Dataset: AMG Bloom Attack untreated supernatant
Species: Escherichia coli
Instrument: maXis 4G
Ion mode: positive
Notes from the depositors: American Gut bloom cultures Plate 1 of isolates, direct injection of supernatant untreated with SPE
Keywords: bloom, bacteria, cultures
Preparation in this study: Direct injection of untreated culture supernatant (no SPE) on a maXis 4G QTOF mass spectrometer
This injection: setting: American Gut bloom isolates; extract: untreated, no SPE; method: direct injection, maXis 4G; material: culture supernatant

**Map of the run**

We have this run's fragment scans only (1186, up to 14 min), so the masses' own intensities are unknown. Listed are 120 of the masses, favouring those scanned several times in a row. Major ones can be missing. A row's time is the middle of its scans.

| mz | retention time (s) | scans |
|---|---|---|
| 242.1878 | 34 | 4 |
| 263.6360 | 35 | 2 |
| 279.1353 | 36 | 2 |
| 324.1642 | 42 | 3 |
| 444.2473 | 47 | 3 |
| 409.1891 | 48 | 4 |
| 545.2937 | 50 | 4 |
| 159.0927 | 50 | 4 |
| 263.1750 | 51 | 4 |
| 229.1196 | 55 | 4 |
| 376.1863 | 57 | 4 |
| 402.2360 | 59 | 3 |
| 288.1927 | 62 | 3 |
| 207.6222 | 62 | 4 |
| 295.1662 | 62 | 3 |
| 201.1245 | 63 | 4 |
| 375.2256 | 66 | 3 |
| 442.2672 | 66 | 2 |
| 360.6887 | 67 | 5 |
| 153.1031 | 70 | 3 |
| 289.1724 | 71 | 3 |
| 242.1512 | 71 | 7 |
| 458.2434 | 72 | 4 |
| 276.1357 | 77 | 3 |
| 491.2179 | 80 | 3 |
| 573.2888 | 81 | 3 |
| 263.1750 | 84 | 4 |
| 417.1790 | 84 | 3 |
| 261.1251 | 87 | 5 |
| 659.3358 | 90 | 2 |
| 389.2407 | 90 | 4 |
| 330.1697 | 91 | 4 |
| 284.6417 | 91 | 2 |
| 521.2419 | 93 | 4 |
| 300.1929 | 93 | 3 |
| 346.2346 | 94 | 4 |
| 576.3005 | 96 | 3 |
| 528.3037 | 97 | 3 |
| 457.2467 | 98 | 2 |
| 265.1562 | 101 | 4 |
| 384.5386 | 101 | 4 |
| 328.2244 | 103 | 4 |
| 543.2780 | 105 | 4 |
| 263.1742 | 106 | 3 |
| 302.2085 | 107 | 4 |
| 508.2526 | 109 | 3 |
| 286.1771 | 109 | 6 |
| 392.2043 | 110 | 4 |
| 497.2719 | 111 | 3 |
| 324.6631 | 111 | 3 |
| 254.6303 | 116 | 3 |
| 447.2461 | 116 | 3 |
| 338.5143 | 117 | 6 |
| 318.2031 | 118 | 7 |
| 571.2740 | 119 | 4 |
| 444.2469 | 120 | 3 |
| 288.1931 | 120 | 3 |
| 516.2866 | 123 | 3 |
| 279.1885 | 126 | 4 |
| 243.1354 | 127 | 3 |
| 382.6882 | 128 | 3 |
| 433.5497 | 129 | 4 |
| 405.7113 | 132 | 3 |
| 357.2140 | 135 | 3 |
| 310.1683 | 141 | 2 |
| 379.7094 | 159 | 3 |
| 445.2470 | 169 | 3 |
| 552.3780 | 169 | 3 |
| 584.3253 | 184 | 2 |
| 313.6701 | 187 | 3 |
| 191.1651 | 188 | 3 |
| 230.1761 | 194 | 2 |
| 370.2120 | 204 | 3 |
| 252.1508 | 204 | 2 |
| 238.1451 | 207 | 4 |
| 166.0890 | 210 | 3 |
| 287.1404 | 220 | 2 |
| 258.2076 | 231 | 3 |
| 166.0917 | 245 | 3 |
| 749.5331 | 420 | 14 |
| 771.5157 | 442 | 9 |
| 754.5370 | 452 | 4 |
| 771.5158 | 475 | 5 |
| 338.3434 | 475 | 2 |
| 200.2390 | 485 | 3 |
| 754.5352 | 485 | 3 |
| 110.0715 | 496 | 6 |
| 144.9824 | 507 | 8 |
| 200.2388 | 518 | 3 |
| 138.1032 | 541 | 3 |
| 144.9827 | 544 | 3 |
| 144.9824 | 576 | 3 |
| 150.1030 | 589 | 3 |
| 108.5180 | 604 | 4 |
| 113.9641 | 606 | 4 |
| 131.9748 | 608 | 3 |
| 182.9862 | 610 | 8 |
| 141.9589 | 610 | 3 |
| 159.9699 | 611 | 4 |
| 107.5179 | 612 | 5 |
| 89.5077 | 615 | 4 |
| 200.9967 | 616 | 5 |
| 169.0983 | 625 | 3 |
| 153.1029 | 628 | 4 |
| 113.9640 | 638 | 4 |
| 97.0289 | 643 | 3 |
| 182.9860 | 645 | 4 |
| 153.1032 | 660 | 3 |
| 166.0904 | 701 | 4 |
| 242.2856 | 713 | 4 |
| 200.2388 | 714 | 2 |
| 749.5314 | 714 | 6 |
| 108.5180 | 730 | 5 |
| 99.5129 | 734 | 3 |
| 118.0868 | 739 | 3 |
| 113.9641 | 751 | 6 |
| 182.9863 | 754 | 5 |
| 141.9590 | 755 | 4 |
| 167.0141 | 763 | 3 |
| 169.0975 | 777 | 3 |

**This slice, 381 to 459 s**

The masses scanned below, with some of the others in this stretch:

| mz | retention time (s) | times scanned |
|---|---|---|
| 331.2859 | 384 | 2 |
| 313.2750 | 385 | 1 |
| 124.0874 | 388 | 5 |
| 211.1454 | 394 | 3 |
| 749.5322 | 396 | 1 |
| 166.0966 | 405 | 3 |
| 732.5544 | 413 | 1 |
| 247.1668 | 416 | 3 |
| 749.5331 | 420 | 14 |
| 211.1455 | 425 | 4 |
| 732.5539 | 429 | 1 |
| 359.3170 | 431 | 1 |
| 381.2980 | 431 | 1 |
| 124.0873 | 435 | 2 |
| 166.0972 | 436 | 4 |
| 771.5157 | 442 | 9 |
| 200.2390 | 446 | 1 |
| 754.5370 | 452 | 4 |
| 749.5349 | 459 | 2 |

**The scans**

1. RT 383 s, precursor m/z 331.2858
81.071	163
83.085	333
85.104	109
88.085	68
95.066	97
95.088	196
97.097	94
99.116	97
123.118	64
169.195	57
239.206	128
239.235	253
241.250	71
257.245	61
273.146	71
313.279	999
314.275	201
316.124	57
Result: Likely formula C19H38O4 ([M+H]+, ion C19H39O4+).

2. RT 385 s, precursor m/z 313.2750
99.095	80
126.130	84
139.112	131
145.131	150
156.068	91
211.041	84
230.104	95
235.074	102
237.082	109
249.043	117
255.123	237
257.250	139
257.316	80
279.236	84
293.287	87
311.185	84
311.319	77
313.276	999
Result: Ion formula probably C19H37O3+.

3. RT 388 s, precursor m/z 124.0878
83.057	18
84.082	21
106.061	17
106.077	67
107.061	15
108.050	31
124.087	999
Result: The ion is C6H10N3+. A better scan would help confirm this.

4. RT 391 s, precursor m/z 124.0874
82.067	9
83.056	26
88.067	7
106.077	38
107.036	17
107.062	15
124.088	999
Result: Likely formula C6H9N3 ([M+H]+, ion C6H10N3+).

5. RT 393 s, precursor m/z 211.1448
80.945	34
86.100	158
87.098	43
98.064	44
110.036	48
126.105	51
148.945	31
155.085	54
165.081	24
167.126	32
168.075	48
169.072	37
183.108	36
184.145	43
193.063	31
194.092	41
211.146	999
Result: Likely formula C11H18N2O2 ([M+H]+, ion C11H19N2O2+).

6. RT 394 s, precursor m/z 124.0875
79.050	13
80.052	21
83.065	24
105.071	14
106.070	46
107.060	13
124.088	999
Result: The ion is C6H10N3+. A better scan would help confirm this.

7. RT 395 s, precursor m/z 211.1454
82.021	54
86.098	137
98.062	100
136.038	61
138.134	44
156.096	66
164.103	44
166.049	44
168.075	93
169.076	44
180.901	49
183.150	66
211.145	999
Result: Likely formula C11H18N2O2 ([M+H]+, ion C11H19N2O2+).

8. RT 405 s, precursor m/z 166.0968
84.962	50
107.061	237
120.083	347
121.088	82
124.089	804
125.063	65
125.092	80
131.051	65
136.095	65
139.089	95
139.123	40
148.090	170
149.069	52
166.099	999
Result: Ion formula probably C8H12N3O+. A better scan would help confirm this.

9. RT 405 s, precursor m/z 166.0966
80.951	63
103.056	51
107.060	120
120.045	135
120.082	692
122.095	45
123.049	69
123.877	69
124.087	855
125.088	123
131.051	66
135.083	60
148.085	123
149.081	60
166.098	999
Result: Ion formula probably C8H12N3O+. This spectrum alone may not be enough to confirm it. Estimated probability 0.54.
Peaks: m/z 166.098 C8H12N3O+ (precursor) | m/z 124.087 C6H10N3+ (C2H2O lost) | m/z 120.045 C7H6NO+ (CH6N2 lost) | m/z 107.060 C6H7N2+ (C2H5NO lost)

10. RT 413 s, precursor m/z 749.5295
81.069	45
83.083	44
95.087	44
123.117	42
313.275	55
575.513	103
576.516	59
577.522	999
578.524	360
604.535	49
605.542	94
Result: Likely formula C40H77O10P ([M+H]+, ion C40H78O10P+). Estimated probability 0.94.
Peaks: m/z 577.522 C37H69O4+ | m/z 313.275 C19H37O3+ | m/z 123.117 C9H15+ | m/z 95.087 C7H11+ | m/z 81.069 C6H9+

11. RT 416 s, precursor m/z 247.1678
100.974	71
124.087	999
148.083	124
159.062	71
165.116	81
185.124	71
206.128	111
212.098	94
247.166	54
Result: Ion formula probably C12H19N6+. A better scan would help confirm this. Estimated probability 0.89.
Peaks: m/z 247.166 C12H19N6+ (precursor) | m/z 206.128 C9H14N6+• | m/z 124.087 C6H10N3+

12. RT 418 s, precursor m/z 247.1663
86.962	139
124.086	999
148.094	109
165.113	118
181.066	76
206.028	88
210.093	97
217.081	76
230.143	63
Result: The ion is C12H19N6+. A better scan would help confirm this. Estimated probability 0.90.
Peaks: m/z 165.113 C8H13N4+ (C4H6N2 lost) | m/z 124.086 C6H10N3+

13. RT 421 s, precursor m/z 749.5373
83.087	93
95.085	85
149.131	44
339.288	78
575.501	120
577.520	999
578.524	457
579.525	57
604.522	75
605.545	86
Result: Likely formula C40H77O10P ([M+H]+, ion C40H78O10P+). Estimated probability 0.83.
Peaks: m/z 577.520 C37H69O4+ | m/z 95.085 C7H11+ | m/z 83.087 C6H11+

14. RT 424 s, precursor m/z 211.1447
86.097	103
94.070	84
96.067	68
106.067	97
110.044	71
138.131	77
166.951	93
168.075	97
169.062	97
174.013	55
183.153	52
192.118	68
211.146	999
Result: Likely formula C11H18N2O2 ([M+H]+, ion C11H19N2O2+).

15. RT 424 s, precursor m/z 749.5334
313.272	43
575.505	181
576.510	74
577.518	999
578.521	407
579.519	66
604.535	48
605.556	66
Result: Likely formula C40H77O10P ([M+H]+, ion C40H78O10P+). Estimated probability 0.83. Class: Glycerophospholipids.
Peaks: m/z 605.556 C39H73O4+ | m/z 577.518 C37H69O4+ | m/z 575.505 C37H67O4+

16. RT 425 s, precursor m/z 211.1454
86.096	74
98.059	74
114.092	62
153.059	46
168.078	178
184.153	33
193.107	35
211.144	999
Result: The ion is C11H19N2O2+. A better scan would help confirm this.

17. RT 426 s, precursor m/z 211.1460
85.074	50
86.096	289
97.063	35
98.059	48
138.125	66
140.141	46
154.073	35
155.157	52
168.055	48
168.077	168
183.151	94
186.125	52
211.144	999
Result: The ion is C11H19N2O2+. A better scan would help confirm this.

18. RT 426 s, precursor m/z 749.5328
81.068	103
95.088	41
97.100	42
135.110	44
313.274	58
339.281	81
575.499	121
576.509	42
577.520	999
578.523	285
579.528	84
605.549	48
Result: Likely formula C40H77O10P ([M+H]+, ion C40H78O10P+). Estimated probability 0.82. Class: Glycerophospholipids.
Peaks: m/z 577.520 C37H69O4+ | m/z 313.274 C19H37O3+

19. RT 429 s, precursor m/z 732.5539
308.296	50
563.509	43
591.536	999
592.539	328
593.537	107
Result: Fragments are those of a phosphatidylethanolamine. Mass fits PE 35:1, C40H78NO8P, as [M+H]+.
Peaks: m/z 591.536 C38H71O4+ | m/z 308.296 C20H38NO+

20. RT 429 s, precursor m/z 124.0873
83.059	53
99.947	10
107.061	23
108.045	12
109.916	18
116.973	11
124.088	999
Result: The ion is C6H10N3+. A better scan would help confirm this.

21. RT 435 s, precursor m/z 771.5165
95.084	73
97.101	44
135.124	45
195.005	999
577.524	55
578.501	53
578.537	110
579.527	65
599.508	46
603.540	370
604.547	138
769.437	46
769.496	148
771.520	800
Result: Likely formula C40H77O10P ([M+Na]+, ion C40H77NaO10P+). Estimated probability 0.91.
Peaks: m/z 771.520 C40H77NaO10P+ (precursor) | m/z 603.540 C39H71O4+ | m/z 599.508 C39H67O4+ | m/z 577.524 C37H69O4+ | m/z 97.101 C7H13+

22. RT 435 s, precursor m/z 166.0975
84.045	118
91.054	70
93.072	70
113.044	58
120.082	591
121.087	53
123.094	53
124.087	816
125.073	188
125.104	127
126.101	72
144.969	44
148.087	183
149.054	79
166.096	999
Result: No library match. Tentative formulas, best first: C8H12N3O+ 0.84. The first would be C8H11N3O as [M+H]+. Under C8H12N3O+: fragment formulas: 148.087 C8H10N3+, 124.087 C6H10N3+, 91.054 C7H7+, 84.045 C4H6NO+. Precursor loses H2O to 148.087, C2H2O to 124.087.

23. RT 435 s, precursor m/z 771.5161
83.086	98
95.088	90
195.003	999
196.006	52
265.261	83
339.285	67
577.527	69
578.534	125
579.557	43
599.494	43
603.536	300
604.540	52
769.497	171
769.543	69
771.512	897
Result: Ion formula probably C40H77NaO10P+.
Peaks: m/z 771.512 C40H77NaO10P+ (precursor) | m/z 195.003 C3H9NaO6P+ | m/z 83.086 C6H11+

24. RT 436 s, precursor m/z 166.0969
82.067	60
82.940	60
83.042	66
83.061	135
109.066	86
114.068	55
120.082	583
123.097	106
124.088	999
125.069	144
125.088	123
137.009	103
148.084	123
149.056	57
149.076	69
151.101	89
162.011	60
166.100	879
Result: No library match. Formula: undetermined. By mass alone: 109.066 C7H9O+, 83.061 C4H7N2+.

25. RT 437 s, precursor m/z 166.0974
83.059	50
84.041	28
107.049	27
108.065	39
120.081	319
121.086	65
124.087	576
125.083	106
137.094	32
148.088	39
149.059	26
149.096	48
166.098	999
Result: Likely formula C8H11N3O ([M+H]+, ion C8H12N3O+). Estimated probability 0.86.
Peaks: m/z 166.098 C8H12N3O+ (precursor) | m/z 148.088 C8H10N3+ (H2O lost) | m/z 124.087 C6H10N3+ (C2H2O lost) | m/z 107.049 C7H7O+ (CH5N3 lost)

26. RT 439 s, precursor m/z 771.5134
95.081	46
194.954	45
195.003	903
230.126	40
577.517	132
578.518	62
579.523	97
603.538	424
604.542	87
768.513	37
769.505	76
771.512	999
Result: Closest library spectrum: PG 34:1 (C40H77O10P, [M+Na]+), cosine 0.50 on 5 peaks; too weak to name it. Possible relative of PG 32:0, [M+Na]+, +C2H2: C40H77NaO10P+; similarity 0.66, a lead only. Formula: undetermined.

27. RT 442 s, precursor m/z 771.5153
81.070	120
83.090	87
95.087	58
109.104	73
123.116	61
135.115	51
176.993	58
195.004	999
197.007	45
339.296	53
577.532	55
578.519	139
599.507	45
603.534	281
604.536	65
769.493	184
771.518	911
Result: Likely formula C40H77O10P ([M+Na]+, ion C40H77NaO10P+). Estimated probability 0.86.
Peaks: m/z 771.518 C40H77NaO10P+ (precursor) | m/z 195.004 C3H9NaO6P+ | m/z 176.993 C3H7NaO5P+ | m/z 123.116 C9H15+ | m/z 81.070 C6H9+

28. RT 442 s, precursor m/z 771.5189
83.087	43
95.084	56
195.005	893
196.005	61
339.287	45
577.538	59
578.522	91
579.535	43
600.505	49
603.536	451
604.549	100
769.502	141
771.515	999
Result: Likely formula C40H77O10P ([M+Na]+, ion C40H77NaO10P+). Estimated probability 0.88.
Peaks: m/z 771.515 C40H77NaO10P+ (precursor) | m/z 604.549 C39H72O4+• | m/z 339.287 C19H40NaO3+

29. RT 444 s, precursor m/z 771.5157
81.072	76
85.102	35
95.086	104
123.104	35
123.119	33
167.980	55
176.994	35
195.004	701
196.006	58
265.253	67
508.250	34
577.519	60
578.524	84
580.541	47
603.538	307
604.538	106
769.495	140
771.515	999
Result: Likely formula C40H77O10P ([M+Na]+, ion C40H77NaO10P+). Estimated probability 0.90.
Peaks: m/z 771.515 C40H77NaO10P+ (precursor) | m/z 195.004 C3H9NaO6P+ | m/z 176.994 C3H7NaO5P+ | m/z 95.086 C7H11+ | m/z 85.102 C6H13+

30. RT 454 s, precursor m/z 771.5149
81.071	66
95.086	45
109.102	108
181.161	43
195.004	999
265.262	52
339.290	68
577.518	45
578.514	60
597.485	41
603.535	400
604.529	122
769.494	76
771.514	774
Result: Likely formula C40H77O10P ([M+Na]+, ion C40H77NaO10P+). Estimated probability 0.90.
Peaks: m/z 771.514 C40H77NaO10P+ (precursor) | m/z 195.004 C3H9NaO6P+ | m/z 109.102 C8H13+ | m/z 95.086 C7H11+ | m/z 81.071 C6H9+

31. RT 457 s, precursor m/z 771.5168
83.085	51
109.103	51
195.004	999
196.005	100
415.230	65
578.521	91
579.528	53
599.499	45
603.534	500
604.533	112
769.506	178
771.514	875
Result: Likely formula C40H77O10P ([M+Na]+, ion C40H77NaO10P+). Estimated probability 0.89.
Peaks: m/z 771.514 C40H77NaO10P+ (precursor) | m/z 195.004 C3H9NaO6P+ | m/z 83.085 C6H11+

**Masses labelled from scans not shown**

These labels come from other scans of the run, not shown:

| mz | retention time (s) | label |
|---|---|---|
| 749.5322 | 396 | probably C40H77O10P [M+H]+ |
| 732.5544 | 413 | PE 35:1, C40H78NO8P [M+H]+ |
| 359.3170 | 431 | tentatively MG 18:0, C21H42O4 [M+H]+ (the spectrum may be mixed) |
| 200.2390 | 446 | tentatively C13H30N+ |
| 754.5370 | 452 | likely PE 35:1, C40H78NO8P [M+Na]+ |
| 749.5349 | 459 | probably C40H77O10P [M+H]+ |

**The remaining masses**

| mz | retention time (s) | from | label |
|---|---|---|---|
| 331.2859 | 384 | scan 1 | probably C19H38O4 [M+H]+ |
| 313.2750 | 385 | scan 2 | tentatively C19H37O3+ |
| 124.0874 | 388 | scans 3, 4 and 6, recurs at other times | probably C6H9N3 [M+H]+ (perhaps background, or a peak's tail) |
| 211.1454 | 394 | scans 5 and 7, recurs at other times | probably C11H18N2O2 [M+H]+ (perhaps background, or a peak's tail) |
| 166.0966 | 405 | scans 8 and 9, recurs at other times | tentatively C8H12N3O+ (perhaps background, or a peak's tail) |
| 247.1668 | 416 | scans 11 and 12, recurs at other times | tentatively C12H19N6+ (perhaps background, or a peak's tail) |
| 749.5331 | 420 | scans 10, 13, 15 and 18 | probably C40H77O10P [M+H]+ |
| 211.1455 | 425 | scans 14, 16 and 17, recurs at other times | probably C11H18N2O2 [M+H]+ (perhaps background, or a peak's tail) |
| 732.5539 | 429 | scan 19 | PE 35:1, C40H78NO8P [M+H]+ |
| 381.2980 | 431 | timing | probably [M+Na]+ of the molecule that gives 359.3170 (tentatively MG 18:0) |
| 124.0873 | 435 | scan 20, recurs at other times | probably C6H10N3+ (perhaps background, or a peak's tail) |
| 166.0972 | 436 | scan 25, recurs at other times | probably C8H11N3O [M+H]+ (perhaps background, or a peak's tail) |
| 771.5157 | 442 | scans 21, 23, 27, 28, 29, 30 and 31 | probably C40H77O10P [M+Na]+ |

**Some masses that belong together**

- At 431 s, 2 masses probably come from one molecule, tentatively MG 18:0 (C21H42O4): 359.3170 [M+H]+ and 381.2980 [M+Na]+.